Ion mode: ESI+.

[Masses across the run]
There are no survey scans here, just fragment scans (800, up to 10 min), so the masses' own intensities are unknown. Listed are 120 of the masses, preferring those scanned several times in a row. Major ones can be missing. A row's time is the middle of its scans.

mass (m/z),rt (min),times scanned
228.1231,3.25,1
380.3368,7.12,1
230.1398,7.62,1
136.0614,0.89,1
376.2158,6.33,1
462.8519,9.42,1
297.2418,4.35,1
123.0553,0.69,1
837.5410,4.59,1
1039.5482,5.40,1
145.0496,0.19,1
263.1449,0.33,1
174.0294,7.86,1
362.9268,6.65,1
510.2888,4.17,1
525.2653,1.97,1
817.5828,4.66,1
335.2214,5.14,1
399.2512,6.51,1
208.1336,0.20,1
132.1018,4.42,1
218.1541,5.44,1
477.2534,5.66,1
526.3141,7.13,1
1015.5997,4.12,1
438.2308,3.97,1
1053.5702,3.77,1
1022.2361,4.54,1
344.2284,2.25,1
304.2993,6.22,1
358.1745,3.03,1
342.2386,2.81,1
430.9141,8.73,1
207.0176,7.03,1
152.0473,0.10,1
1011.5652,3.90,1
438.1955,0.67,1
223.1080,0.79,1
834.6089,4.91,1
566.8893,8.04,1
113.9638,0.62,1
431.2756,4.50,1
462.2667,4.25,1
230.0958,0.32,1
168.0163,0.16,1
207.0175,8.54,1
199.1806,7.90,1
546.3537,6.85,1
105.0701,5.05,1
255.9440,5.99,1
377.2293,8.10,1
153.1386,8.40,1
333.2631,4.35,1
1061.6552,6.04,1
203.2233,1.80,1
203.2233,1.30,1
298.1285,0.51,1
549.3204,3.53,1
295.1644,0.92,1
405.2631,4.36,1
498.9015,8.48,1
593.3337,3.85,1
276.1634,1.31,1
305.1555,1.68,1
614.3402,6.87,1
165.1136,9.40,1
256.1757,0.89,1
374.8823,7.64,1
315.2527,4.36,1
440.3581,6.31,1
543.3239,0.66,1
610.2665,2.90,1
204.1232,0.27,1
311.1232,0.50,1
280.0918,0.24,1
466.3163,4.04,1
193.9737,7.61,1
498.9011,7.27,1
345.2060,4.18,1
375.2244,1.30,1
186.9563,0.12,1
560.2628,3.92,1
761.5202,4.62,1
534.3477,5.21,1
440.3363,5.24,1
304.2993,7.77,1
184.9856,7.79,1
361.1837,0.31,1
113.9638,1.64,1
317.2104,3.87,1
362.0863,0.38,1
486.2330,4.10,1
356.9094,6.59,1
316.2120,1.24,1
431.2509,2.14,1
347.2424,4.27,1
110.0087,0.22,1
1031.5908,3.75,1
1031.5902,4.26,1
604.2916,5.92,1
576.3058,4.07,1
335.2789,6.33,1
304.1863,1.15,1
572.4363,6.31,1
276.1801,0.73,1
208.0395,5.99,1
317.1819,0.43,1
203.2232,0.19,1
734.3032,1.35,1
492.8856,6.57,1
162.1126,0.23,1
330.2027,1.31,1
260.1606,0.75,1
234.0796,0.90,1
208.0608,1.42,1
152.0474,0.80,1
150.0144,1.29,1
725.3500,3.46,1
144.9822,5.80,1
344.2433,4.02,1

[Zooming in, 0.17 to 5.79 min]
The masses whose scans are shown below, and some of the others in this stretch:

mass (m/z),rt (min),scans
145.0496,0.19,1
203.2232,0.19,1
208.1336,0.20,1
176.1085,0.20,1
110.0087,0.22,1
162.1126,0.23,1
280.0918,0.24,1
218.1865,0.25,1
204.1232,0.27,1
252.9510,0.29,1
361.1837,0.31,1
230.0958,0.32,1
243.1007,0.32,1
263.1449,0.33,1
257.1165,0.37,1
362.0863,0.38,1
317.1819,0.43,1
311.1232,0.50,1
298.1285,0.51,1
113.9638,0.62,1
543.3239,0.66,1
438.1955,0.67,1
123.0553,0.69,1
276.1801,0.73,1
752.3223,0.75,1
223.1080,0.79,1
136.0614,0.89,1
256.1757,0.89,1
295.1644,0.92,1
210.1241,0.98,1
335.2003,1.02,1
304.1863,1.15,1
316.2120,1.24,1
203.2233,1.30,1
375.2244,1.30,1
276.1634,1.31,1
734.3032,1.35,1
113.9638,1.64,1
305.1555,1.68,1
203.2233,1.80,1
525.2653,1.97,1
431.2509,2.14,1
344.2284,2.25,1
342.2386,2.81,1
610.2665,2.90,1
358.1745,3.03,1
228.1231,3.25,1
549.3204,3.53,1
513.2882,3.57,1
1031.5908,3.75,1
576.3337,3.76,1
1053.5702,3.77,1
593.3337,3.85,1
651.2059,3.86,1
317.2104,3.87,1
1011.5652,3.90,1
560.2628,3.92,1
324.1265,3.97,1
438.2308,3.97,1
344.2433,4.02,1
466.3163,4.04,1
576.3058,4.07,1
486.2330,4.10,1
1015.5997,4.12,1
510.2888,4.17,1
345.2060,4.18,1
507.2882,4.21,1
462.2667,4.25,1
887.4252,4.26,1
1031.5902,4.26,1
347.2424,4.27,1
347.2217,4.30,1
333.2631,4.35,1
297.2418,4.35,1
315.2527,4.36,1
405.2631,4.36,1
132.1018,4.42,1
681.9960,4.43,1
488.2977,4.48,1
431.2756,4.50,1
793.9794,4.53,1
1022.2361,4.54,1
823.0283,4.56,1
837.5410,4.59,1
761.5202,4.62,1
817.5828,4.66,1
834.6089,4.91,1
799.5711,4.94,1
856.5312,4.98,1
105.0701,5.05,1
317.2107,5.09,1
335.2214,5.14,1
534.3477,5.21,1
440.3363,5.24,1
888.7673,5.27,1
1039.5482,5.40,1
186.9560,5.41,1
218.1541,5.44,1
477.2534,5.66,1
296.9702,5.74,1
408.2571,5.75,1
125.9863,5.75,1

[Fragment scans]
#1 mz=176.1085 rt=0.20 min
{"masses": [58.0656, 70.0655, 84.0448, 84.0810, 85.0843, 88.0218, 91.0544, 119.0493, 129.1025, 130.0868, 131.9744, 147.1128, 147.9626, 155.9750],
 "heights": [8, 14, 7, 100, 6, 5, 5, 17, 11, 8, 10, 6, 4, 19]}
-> Small ions: 91.0544 C7H7+, 84.0810 C5H10N+, 84.0448 C4H6NO+, 70.0655 C4H8N+, 58.0656 C3H8N+.

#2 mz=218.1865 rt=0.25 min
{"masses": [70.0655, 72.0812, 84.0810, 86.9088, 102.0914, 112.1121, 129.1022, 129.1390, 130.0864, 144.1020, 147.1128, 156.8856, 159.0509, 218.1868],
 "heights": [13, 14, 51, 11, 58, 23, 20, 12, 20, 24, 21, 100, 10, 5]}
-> C10H24N3O2+; most likely C10H23N3O2 as [M+H]+. No structure assigned. (p = 0.73).
Chance of each structure for C10H23N3O2 [M+H]+: Spermic acid 1, NCCCNCCCCNCCC(=O)O, p=0.38 | 3-hydroxypropionyl spermidine, NCCCNCCCCNC(=O)CCO, p=0.05 | something else, p=0.57
Assigned peaks: 70.0655 C4H8N+ | 72.0812 C4H10N+ | 84.0810 C5H10N+ | 102.0914 C5H12NO+ | 112.1121 C7H14N+ | 129.1022 C6H13N2O+ (loss of C4H11NO) | 129.1390 C7H17N2+ (loss of C3H7NO2) | 130.0864 C6H12NO2+ (loss of C4H12N2) | 144.1020 C7H14NO2+ (loss of C3H10N2) | 147.1128 C6H15N2O2+ (loss of C4H9N) | 218.1868 C10H24N3O2+ (precursor)

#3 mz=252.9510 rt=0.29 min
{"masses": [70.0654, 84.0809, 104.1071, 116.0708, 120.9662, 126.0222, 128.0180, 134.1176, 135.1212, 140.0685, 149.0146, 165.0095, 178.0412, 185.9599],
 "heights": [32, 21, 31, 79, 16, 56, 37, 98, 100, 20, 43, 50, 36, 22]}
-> No confident match or formula.

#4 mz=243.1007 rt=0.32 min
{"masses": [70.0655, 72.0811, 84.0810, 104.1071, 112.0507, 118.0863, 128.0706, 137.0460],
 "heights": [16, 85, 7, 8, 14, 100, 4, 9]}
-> Small ions: 137.0460 C5H5N4O+, 118.0863 C5H12NO2+, 112.0507 C4H6N3O+, 104.1071 C5H14NO+, 84.0810 C5H10N+, 72.0811 C4H10N+, 70.0655 C4H8N+.

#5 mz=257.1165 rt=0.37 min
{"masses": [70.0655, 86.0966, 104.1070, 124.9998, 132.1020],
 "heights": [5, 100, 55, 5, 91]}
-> Small ions: 132.1020 C6H14NO2+, 104.1070 C5H14NO+, 86.0966 C5H12N+. Tentative formulas, best first: C8H21N2O5S+, score 0.10; C10H18N4O2P+, score 0.09.

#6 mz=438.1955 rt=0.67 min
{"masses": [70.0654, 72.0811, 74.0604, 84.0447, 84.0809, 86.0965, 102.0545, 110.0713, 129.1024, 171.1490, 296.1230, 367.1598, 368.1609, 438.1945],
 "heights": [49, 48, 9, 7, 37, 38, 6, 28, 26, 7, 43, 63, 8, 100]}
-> C17H29N5NaO7+; most likely C17H29N5O7 as [M+Na]+. No structure assigned. This ion alone may not settle the call. (p = 0.76).
Assigned peaks: 70.0654 C4H8N+ | 72.0811 C4H10N+ | 74.0604 C3H8NO+ | 84.0447 C4H6NO+ | 84.0809 C5H10N+ | 86.0965 C5H12N+ | 102.0545 C4H8NO2+ | 110.0713 C5H8N3+ | 129.1024 C6H13N2O+ | 171.1490 C9H19N2O+ | 367.1598 C14H24N4NaO6+ (loss of C3H5NO) | 438.1945 C17H29N5NaO7+ (precursor)

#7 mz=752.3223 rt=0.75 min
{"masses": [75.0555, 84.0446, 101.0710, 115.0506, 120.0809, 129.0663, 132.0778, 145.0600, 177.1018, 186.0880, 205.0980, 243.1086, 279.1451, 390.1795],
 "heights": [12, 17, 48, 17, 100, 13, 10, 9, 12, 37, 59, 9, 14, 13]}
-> Ion formula probably C31H46N9O13+. (p = 0.59).
Assigned peaks: 75.0555 C2H7N2O+ | 84.0446 C4H6NO+ | 101.0710 C4H9N2O+ | 115.0506 C4H7N2O2+ | 120.0809 C8H10N+ | 129.0663 C5H9N2O2+ | 145.0600 C5H9N2O3+ | 177.1018 C10H13N2O+ | 186.0880 C7H12N3O3+ | 205.0980 C11H13N2O2+ | 390.1795 C19H20N9O+

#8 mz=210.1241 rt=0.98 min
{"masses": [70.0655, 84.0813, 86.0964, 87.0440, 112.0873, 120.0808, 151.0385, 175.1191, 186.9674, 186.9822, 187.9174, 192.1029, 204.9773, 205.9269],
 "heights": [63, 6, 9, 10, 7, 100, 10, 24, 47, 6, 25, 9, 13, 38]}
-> Ion formula probably C10H16N3O2+. This scan alone may not settle the call. (p = 0.71).
Assigned peaks: 70.0655 C4H8N+ | 84.0813 C5H10N+ | 86.0964 C5H12N+ | 87.0440 C4H7O2+ | 112.0873 C5H10N3+ (loss of C5H6O2) | 120.0808 C8H10N+ (loss of C2H6N2O2)

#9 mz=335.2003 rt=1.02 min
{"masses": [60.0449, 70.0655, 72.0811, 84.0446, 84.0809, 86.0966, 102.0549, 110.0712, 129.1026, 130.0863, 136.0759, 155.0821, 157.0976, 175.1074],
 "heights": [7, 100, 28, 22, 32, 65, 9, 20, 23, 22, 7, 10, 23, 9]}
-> C14H28N3O6+; most likely C14H27N3O6 as [M+H]+. No structure assigned. What was isolated is the M+1 isotope of that ion. (p = 0.76)

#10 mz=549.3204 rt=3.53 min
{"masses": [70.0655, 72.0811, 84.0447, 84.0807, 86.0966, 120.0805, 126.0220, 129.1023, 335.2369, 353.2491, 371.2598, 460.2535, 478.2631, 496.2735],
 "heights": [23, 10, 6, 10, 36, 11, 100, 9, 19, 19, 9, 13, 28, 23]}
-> Ion formula probably C26H49N2O8S+. This ion alone may not settle the call. (p = 0.68).
Assigned peaks: 70.0655 C4H8N+ | 72.0811 C4H10N+ | 84.0447 C4H6NO+ | 84.0807 C5H10N+ | 86.0966 C5H12N+ | 120.0805 C8H10N+ | 126.0220 C2H8NO3S+ | 129.1023 C6H13N2O+ | 353.2491 C24H33O2+ | 371.2598 C24H35O3+ | 460.2535 C26H38NO4S+ | 478.2631 C26H40NO5S+ | 496.2735 C26H42NO6S+ (loss of 2 H2O + NH3)

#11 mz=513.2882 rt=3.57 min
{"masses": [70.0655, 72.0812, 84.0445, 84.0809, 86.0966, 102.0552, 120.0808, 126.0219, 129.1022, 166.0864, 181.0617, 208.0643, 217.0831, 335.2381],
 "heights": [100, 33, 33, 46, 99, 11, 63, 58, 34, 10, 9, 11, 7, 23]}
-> Small ions: 129.1022 C6H13N2O+, 120.0808 C8H10N+, 102.0552 C4H8NO2+, 86.0966 C5H12N+, 84.0809 C5H10N+, 84.0445 C4H6NO+, 72.0812 C4H10N+, 70.0655 C4H8N+.

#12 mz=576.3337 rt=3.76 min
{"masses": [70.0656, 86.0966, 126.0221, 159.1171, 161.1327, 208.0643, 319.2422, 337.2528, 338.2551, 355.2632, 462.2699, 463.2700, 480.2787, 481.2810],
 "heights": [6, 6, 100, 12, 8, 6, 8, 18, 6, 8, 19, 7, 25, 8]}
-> Small ions: 161.1327 C12H17+, 159.1171 C12H15+, 86.0966 C5H12N+, 70.0656 C4H8N+.

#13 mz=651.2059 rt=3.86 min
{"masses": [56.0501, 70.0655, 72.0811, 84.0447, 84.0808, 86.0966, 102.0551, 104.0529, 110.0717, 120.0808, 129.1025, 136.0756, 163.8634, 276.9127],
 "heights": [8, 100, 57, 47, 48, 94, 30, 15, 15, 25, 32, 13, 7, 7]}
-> Small ions: 136.0756 C8H10NO+, 129.1025 C6H13N2O+, 120.0808 C8H10N+, 110.0717 C5H8N3+, 102.0551 C4H8NO2+, 86.0966 C5H12N+, 84.0808 C5H10N+, 84.0447 C4H6NO+, 72.0811 C4H10N+, 70.0655 C4H8N+, 56.0501 C3H6N+.

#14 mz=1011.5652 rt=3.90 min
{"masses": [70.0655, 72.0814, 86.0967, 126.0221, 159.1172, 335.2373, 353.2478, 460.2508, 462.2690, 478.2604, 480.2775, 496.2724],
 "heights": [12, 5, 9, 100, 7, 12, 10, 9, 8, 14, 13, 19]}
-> Small ions: 159.1172 C12H15+, 86.0967 C5H12N+, 70.0655 C4H8N+.

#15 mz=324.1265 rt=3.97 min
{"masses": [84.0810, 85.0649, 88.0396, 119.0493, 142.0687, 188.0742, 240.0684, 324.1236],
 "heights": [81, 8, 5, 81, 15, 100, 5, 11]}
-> Tentative formulas, best first: C16H22NO4S+, score 0.85. Top candidate: [M+H]+ of C16H21NO4S. Under C16H22NO4S+: fragment formulas: 240.0684 C11H14NO3S+, 188.0742 C8H14NO2S+, 142.0687 C7H12NS+, 119.0493 C8H7O+, 88.0396 C3H6NO2+, 85.0649 C5H9O+, 84.0810 C5H10N+.

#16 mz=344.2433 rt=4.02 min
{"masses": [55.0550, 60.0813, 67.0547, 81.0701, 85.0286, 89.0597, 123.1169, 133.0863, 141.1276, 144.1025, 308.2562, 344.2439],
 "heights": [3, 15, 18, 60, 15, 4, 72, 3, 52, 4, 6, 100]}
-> C18H34NO5+; most likely C18H33NO5 as [M+H]+. No structure assigned. (p = 0.84).
Assigned peaks: 55.0550 C4H7+ | 60.0813 C3H10N+ | 67.0547 C5H7+ | 81.0701 C6H9+ | 85.0286 C4H5O2+ | 123.1169 C9H15+ | 141.1276 C9H17O+ | 144.1025 C7H14NO2+ | 344.2439 C18H34NO5+ (precursor)

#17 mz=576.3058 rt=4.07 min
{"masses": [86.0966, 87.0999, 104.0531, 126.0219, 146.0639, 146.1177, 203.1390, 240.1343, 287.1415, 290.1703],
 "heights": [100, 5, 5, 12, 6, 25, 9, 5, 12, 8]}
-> Ion formula probably C33H42N3O6+. This ion alone may not settle the call. (p = 0.57).
Assigned peaks: 86.0966 C5H12N+ | 146.1177 C7H16NO2+ | 203.1390 C9H19N2O3+ | 240.1343 C11H18N3O3+ | 287.1415 C19H17N3+• | 290.1703 C12H24N3O5+

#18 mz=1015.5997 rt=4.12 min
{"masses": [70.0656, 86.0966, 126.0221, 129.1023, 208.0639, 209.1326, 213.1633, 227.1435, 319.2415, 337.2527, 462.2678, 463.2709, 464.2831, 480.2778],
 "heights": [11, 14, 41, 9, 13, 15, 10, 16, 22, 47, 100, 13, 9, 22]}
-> Small ions: 129.1023 C6H13N2O+, 86.0966 C5H12N+, 70.0656 C4H8N+.

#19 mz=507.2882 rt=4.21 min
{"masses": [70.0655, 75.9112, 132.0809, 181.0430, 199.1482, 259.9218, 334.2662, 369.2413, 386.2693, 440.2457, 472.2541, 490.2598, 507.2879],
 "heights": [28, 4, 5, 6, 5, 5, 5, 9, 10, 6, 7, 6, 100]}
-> Tentative formulas, best first: C27H43N2O5S+, score 0.63. Under C27H43N2O5S+: assigned product ions: 440.2457 C23H38NO5S+, 386.2693 C24H36NO3+, 369.2413 C16H37N2O5S+, 199.1482 C15H19+, 181.0430 C8H9N2OS+, 132.0809 C9H10N+, 70.0655 C4H8N+.

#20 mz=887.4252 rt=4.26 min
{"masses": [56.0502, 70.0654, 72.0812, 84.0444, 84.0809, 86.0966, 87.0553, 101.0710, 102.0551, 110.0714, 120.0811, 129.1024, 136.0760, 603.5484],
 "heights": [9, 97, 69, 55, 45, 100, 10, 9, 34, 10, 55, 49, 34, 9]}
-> Small ions: 136.0760 C8H10NO+, 129.1024 C6H13N2O+, 120.0811 C8H10N+, 110.0714 C5H8N3+, 102.0551 C4H8NO2+, 101.0710 C4H9N2O+, 87.0553 C3H7N2O+, 86.0966 C5H12N+, 84.0809 C5H10N+, 84.0444 C4H6NO+, 72.0812 C4H10N+, 70.0654 C4H8N+.

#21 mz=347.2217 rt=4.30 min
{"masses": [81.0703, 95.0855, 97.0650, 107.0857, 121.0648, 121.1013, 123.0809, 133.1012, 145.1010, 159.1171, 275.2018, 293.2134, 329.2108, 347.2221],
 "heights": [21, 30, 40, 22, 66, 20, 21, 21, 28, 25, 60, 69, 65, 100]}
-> [M+H]+ of C21H30O4; best candidate, uncertain: Corticosterone, CC12CCC(=O)C=C1CCC1C2C(O)CC2(C)C(C(=O)CO)CCC12. (p = 0.53). Likely class: Steroids and steroid derivatives.
Chance of each structure for C21H30O4 [M+H]+: Corticosterone, CC12CCC(=O)C=C1CCC1C2C(O)CC2(C)C(C(=O)CO)CCC12, p=0.53 | CC12CCC(=O)C=C1CCC1(C)C3CCC(C(=O)CO)C3CC(O)C21, p=0.09 | 2beta,21-Dihydroxypregn-4-ene-3,20-dione, CC12CC(O)C(=O)C=C1CCC1C2CCC2(C)C(C(=O)CO)CCC12, p=0.08 | CC12CCC3(O)C(CCC4=CC(=O)CCC43C)C1CCC2C(=O)CO, p=0.08 | something else, p=0.22
Assigned peaks: 81.0703 C6H9+ | 95.0855 C7H11+ | 97.0650 C6H9O+ | 107.0857 C8H11+ | 121.0648 C8H9O+ | 121.1013 C9H13+ | 123.0809 C8H11O+ | 133.1012 C10H13+ | 145.1010 C11H13+ | 159.1171 C12H15+ | 275.2018 C18H27O2+ (loss of C3H4O2) | 329.2108 C21H29O3+ (loss of H2O) | 347.2221 C21H31O4+ (precursor)

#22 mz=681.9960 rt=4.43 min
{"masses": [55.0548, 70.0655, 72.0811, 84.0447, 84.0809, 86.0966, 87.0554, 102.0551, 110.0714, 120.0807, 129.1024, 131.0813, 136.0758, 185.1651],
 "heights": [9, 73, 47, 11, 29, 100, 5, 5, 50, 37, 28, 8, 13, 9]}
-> Small ions: 136.0758 C8H10NO+, 131.0813 C5H11N2O2+, 129.1024 C6H13N2O+, 120.0807 C8H10N+, 110.0714 C5H8N3+, 86.0966 C5H12N+, 84.0809 C5H10N+, 84.0447 C4H6NO+, 72.0811 C4H10N+, 70.0655 C4H8N+, 55.0548 C4H7+.

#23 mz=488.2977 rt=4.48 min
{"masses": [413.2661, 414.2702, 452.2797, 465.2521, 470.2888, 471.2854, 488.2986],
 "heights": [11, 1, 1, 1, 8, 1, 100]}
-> Likely glycocholic acid, CC(CCC(=O)NCC(=O)O)C1CCC2C3C(O)CC4CC(O)CCC4(C)C3CC(O)C12C or a close isomer (C26H43NO6, [M+Na]+). (p = 0.81). Likely class: Steroids and steroid derivatives.
Chance of each structure for C26H43NO6 [M+Na]+: glycocholic acid, CC(CCC(=O)NCC(=O)O)C1CCC2C3C(O)CC4CC(O)CCC4(C)C3CC(O)C12C, p=0.39 | CC(CCC(=O)NCC(=O)O)C1CCC2C3CC(O)C4CC(O)CCC4(C)C3CC(O)C12C, p=0.11 | CC(CCC(=O)NCC(=O)O)C1CCC2C3(O)CCC4CC(O)CCC4(C)C3CC(O)C12C, p=0.05 | something else, p=0.45
Assigned peaks: 413.2661 C24H38NaO4+ (loss of C2H5NO2) | 470.2888 C26H41NNaO5+ (loss of H2O) | 488.2986 C26H43NNaO6+ (precursor)

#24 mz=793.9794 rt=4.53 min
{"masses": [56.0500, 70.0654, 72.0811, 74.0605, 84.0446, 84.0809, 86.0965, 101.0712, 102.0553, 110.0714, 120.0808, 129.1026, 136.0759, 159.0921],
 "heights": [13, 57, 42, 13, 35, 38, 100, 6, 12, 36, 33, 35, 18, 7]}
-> Small ions: 159.0921 C10H11N2+, 136.0759 C8H10NO+, 129.1026 C6H13N2O+, 120.0808 C8H10N+, 110.0714 C5H8N3+, 102.0553 C4H8NO2+, 101.0712 C4H9N2O+, 86.0965 C5H12N+, 84.0809 C5H10N+, 84.0446 C4H6NO+, 74.0605 C3H8NO+, 72.0811 C4H10N+, 70.0654 C4H8N+, 56.0500 C3H6N+.

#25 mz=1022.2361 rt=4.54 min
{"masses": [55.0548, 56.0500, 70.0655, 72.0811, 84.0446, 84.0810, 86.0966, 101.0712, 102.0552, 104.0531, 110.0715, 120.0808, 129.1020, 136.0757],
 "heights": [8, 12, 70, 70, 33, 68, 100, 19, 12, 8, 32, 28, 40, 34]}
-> Small ions: 136.0757 C8H10NO+, 129.1020 C6H13N2O+, 120.0808 C8H10N+, 110.0715 C5H8N3+, 102.0552 C4H8NO2+, 101.0712 C4H9N2O+, 86.0966 C5H12N+, 84.0810 C5H10N+, 84.0446 C4H6NO+, 72.0811 C4H10N+, 70.0655 C4H8N+, 56.0500 C3H6N+, 55.0548 C4H7+.

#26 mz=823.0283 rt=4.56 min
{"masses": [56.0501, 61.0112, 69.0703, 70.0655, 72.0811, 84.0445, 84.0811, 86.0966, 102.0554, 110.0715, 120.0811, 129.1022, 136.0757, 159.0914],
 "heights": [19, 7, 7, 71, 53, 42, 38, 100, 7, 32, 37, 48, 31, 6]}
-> Small ions: 159.0914 C10H11N2+, 136.0757 C8H10NO+, 129.1022 C6H13N2O+, 120.0811 C8H10N+, 110.0715 C5H8N3+, 102.0554 C4H8NO2+, 86.0966 C5H12N+, 84.0811 C5H10N+, 84.0445 C4H6NO+, 72.0811 C4H10N+, 70.0655 C4H8N+, 69.0703 C5H9+, 56.0501 C3H6N+.

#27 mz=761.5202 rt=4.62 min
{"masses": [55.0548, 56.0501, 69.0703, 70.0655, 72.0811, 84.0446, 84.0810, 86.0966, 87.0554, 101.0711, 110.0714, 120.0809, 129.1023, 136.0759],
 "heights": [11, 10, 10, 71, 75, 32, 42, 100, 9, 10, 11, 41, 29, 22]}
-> Small ions: 136.0759 C8H10NO+, 129.1023 C6H13N2O+, 120.0809 C8H10N+, 110.0714 C5H8N3+, 101.0711 C4H9N2O+, 87.0554 C3H7N2O+, 86.0966 C5H12N+, 84.0810 C5H10N+, 84.0446 C4H6NO+, 72.0811 C4H10N+, 70.0655 C4H8N+, 69.0703 C5H9+, 56.0501 C3H6N+, 55.0548 C4H7+.

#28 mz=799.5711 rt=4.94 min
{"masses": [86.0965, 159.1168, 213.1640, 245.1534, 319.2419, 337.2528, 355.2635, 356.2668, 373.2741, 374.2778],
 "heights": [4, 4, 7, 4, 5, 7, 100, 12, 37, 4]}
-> Ion formula probably C48H79O9+. This ion alone may not settle the call. (p = 0.76).
Assigned peaks: 159.1168 C12H15+ | 213.1640 C16H21+ | 245.1534 C16H21O2+ | 319.2419 C24H31+ | 337.2528 C24H33O+ | 355.2635 C24H35O2+ | 373.2741 C24H37O3+

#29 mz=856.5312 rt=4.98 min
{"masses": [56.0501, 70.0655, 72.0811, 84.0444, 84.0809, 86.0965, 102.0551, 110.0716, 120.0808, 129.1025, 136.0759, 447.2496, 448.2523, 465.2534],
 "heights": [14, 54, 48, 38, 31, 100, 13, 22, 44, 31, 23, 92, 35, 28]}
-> Small ions: 136.0759 C8H10NO+, 129.1025 C6H13N2O+, 120.0808 C8H10N+, 110.0716 C5H8N3+, 102.0551 C4H8NO2+, 86.0965 C5H12N+, 84.0809 C5H10N+, 84.0444 C4H6NO+, 72.0811 C4H10N+, 70.0655 C4H8N+, 56.0501 C3H6N+.

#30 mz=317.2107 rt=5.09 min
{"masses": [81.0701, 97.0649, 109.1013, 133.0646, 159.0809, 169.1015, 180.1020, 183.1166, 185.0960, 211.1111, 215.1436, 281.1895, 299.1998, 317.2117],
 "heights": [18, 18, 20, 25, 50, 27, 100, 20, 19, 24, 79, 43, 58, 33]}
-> Composition C20H29O3+; not identified further. (p = 0.98).
Assigned peaks: 81.0701 C6H9+ | 97.0649 C6H9O+ | 109.1013 C8H13+ | 133.0646 C9H9O+ | 159.0809 C11H11O+ | 169.1015 C13H13+ | 183.1166 C14H15+ | 185.0960 C13H13O+ | 215.1436 C15H19O+ | 281.1895 C20H25O+ (loss of 2 H2O) | 299.1998 C20H27O2+ (loss of H2O) | 317.2117 C20H29O3+ (precursor)

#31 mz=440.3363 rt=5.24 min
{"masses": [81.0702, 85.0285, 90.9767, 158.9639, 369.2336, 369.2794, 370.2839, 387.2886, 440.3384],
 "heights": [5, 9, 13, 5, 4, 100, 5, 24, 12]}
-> C25H46NO5+; most likely C25H42O5 as [M+NH4]+. No structure assigned. (p = 0.92). Likely class: Steroids and steroid derivatives.
Chance of each structure for C25H42O5 [M+NH4]+: CC(CC(C)C1CCC2C3C(O)CC4CC(O)CCC4(C)C3CC(O)C12C)C(=O)O, p=0.21 | Homocholic acid, CC(CCCC(=O)O)C1CCC2C3C(O)CC4CC(O)CCC4(C)C3CC(O)C12C, p=0.19 | 7-Methyl-cholic acid, CC(CCC(=O)O)C1CCC2C3C(CC(O)C12C)C1(C)CCC(O)CC1CC3(C)O, p=0.11 | something else, p=0.49
Assigned peaks: 81.0702 C6H9+ | 85.0285 C4H5O2+ | 369.2794 C25H37O2+ | 387.2886 C25H39O3+ (loss of 2 H2O + NH3) | 440.3384 C25H46NO5+ (precursor)

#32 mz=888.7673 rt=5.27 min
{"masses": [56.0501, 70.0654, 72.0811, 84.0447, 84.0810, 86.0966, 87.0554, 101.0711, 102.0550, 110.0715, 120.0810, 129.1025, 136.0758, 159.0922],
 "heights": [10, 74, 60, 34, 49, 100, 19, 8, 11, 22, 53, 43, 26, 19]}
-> Small ions: 159.0922 C10H11N2+, 136.0758 C8H10NO+, 129.1025 C6H13N2O+, 120.0810 C8H10N+, 110.0715 C5H8N3+, 102.0550 C4H8NO2+, 101.0711 C4H9N2O+, 87.0554 C3H7N2O+, 86.0966 C5H12N+, 84.0810 C5H10N+, 84.0447 C4H6NO+, 72.0811 C4H10N+, 70.0654 C4H8N+, 56.0501 C3H6N+.

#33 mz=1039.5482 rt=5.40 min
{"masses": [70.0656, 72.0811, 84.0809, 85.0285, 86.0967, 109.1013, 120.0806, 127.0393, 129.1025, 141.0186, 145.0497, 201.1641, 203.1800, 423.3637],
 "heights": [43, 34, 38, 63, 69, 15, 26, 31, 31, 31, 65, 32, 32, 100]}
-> Small ions: 145.0497 C6H9O4+, 141.0186 C6H5O4+, 129.1025 C6H13N2O+, 127.0393 C6H7O3+, 120.0806 C8H10N+, 109.1013 C8H13+, 86.0967 C5H12N+, 85.0285 C4H5O2+, 84.0809 C5H10N+, 72.0811 C4H10N+, 70.0656 C4H8N+.

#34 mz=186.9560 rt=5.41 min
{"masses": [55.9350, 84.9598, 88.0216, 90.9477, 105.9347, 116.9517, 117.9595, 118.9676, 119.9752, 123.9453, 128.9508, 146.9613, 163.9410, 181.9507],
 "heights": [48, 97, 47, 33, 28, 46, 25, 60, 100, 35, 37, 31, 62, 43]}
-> Likely inorganic or metal-containing ion. (p = 0.80)

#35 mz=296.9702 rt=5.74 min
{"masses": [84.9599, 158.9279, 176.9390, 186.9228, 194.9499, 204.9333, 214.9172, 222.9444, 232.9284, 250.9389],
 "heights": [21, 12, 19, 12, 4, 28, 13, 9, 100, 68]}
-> Likely inorganic or metal-containing ion. (p = 0.80)

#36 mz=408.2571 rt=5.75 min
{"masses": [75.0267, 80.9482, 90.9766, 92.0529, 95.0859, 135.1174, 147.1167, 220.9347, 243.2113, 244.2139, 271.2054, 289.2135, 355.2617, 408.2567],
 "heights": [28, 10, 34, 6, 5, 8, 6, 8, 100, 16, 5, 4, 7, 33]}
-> Small ions: 147.1167 C11H15+, 135.1174 C10H15+, 95.0859 C7H11+.

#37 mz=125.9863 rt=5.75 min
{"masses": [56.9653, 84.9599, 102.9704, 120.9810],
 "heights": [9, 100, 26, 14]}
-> Reads as calcium adduct ion (CaC3H4NO2+). (p = 0.65)

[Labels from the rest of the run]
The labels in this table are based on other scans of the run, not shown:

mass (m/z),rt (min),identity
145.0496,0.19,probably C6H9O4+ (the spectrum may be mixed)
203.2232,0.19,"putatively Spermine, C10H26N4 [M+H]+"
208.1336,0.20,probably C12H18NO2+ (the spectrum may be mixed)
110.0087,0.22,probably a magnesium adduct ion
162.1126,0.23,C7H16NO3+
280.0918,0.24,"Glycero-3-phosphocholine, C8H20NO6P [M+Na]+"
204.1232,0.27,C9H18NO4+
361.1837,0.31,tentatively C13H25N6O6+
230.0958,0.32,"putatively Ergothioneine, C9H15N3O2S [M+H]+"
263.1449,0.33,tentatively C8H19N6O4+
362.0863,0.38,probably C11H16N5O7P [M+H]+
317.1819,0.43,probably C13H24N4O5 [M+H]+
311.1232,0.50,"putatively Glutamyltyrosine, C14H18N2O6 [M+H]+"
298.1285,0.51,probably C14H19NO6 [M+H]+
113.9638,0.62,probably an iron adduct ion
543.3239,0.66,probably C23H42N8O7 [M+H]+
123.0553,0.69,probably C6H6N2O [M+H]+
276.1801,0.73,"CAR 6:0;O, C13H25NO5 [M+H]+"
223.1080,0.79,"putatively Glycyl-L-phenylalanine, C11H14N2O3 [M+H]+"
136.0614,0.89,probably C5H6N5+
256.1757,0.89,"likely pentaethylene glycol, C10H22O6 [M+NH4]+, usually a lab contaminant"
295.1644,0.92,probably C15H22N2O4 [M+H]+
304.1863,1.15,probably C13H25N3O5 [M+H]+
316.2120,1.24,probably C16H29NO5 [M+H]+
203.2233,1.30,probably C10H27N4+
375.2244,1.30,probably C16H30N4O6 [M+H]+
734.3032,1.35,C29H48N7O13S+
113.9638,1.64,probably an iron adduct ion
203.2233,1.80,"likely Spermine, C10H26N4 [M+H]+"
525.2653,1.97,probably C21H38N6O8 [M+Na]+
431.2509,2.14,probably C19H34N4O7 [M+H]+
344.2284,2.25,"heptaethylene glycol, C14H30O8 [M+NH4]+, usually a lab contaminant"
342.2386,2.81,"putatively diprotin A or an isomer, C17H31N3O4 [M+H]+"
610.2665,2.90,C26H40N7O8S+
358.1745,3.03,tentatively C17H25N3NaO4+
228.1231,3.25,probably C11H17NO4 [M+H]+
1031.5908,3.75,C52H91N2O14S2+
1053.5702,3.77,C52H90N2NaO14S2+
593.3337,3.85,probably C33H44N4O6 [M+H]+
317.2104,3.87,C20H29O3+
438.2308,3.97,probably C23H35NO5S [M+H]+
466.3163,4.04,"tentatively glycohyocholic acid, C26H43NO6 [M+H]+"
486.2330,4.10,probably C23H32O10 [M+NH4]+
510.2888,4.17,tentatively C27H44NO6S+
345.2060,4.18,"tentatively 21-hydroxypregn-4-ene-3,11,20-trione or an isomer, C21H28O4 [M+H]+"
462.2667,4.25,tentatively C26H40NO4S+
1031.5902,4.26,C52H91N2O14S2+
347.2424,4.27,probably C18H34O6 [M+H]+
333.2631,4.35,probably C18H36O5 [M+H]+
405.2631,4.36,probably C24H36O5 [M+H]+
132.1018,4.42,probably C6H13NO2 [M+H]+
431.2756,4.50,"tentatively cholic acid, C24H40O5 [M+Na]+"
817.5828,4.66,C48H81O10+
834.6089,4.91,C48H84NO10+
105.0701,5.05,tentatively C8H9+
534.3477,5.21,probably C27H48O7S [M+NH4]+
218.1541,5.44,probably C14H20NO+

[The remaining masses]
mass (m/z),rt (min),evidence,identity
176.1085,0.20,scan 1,unknown
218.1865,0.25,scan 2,probably C10H23N3O2 [M+H]+
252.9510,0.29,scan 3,unknown
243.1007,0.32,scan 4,unknown
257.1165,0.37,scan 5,unknown
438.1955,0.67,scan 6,probably C17H29N5O7 [M+Na]+
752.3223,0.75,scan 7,tentatively C31H46N9O13+
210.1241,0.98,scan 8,tentatively C10H16N3O2+
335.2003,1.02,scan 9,perhaps an isotope peak of C14H28N3O6+
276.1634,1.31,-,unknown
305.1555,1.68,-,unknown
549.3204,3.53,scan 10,tentatively C26H49N2O8S+
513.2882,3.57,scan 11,unknown
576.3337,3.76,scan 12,unknown
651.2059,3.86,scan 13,unknown
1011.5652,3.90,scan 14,unknown
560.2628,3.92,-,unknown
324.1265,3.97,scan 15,unknown
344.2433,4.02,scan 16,probably C18H33NO5 [M+H]+
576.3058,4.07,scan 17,tentatively C33H42N3O6+
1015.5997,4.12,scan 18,unknown
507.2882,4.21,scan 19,unknown
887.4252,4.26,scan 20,unknown
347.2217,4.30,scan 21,"tentatively Corticosterone, C21H30O4 [M+H]+"
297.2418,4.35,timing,probably [M+H-2H2O]+ of the molecule that gives 333.2631 (C18H36O5)
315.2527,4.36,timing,probably [M+H-H2O]+ of the molecule that gives 333.2631 (C18H36O5)
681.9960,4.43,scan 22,unknown
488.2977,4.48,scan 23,"likely glycocholic acid or an isomer, C26H43NO6 [M+Na]+"
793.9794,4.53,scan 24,unknown
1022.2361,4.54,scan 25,unknown
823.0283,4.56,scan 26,unknown
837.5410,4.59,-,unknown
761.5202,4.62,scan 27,unknown
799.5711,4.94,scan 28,tentatively C48H79O9+
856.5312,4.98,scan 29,unknown
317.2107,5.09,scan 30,C20H29O3+
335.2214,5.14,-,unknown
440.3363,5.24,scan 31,probably C25H42O5 [M+NH4]+
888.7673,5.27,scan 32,unknown
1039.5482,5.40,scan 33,unknown
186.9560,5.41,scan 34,probably an inorganic or metal-containing ion
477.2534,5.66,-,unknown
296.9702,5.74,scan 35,probably an inorganic or metal-containing ion
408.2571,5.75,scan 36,unknown
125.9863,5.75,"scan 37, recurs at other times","probably a calcium adduct ion (perhaps background, or a peak's tail)"

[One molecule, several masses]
- At 4.35 min, 3 masses probably come from one molecule, C18H36O5: 333.2631 [M+H]+, 315.2527 [M+H-H2O]+ and 297.2418 [M+H-2H2O]+.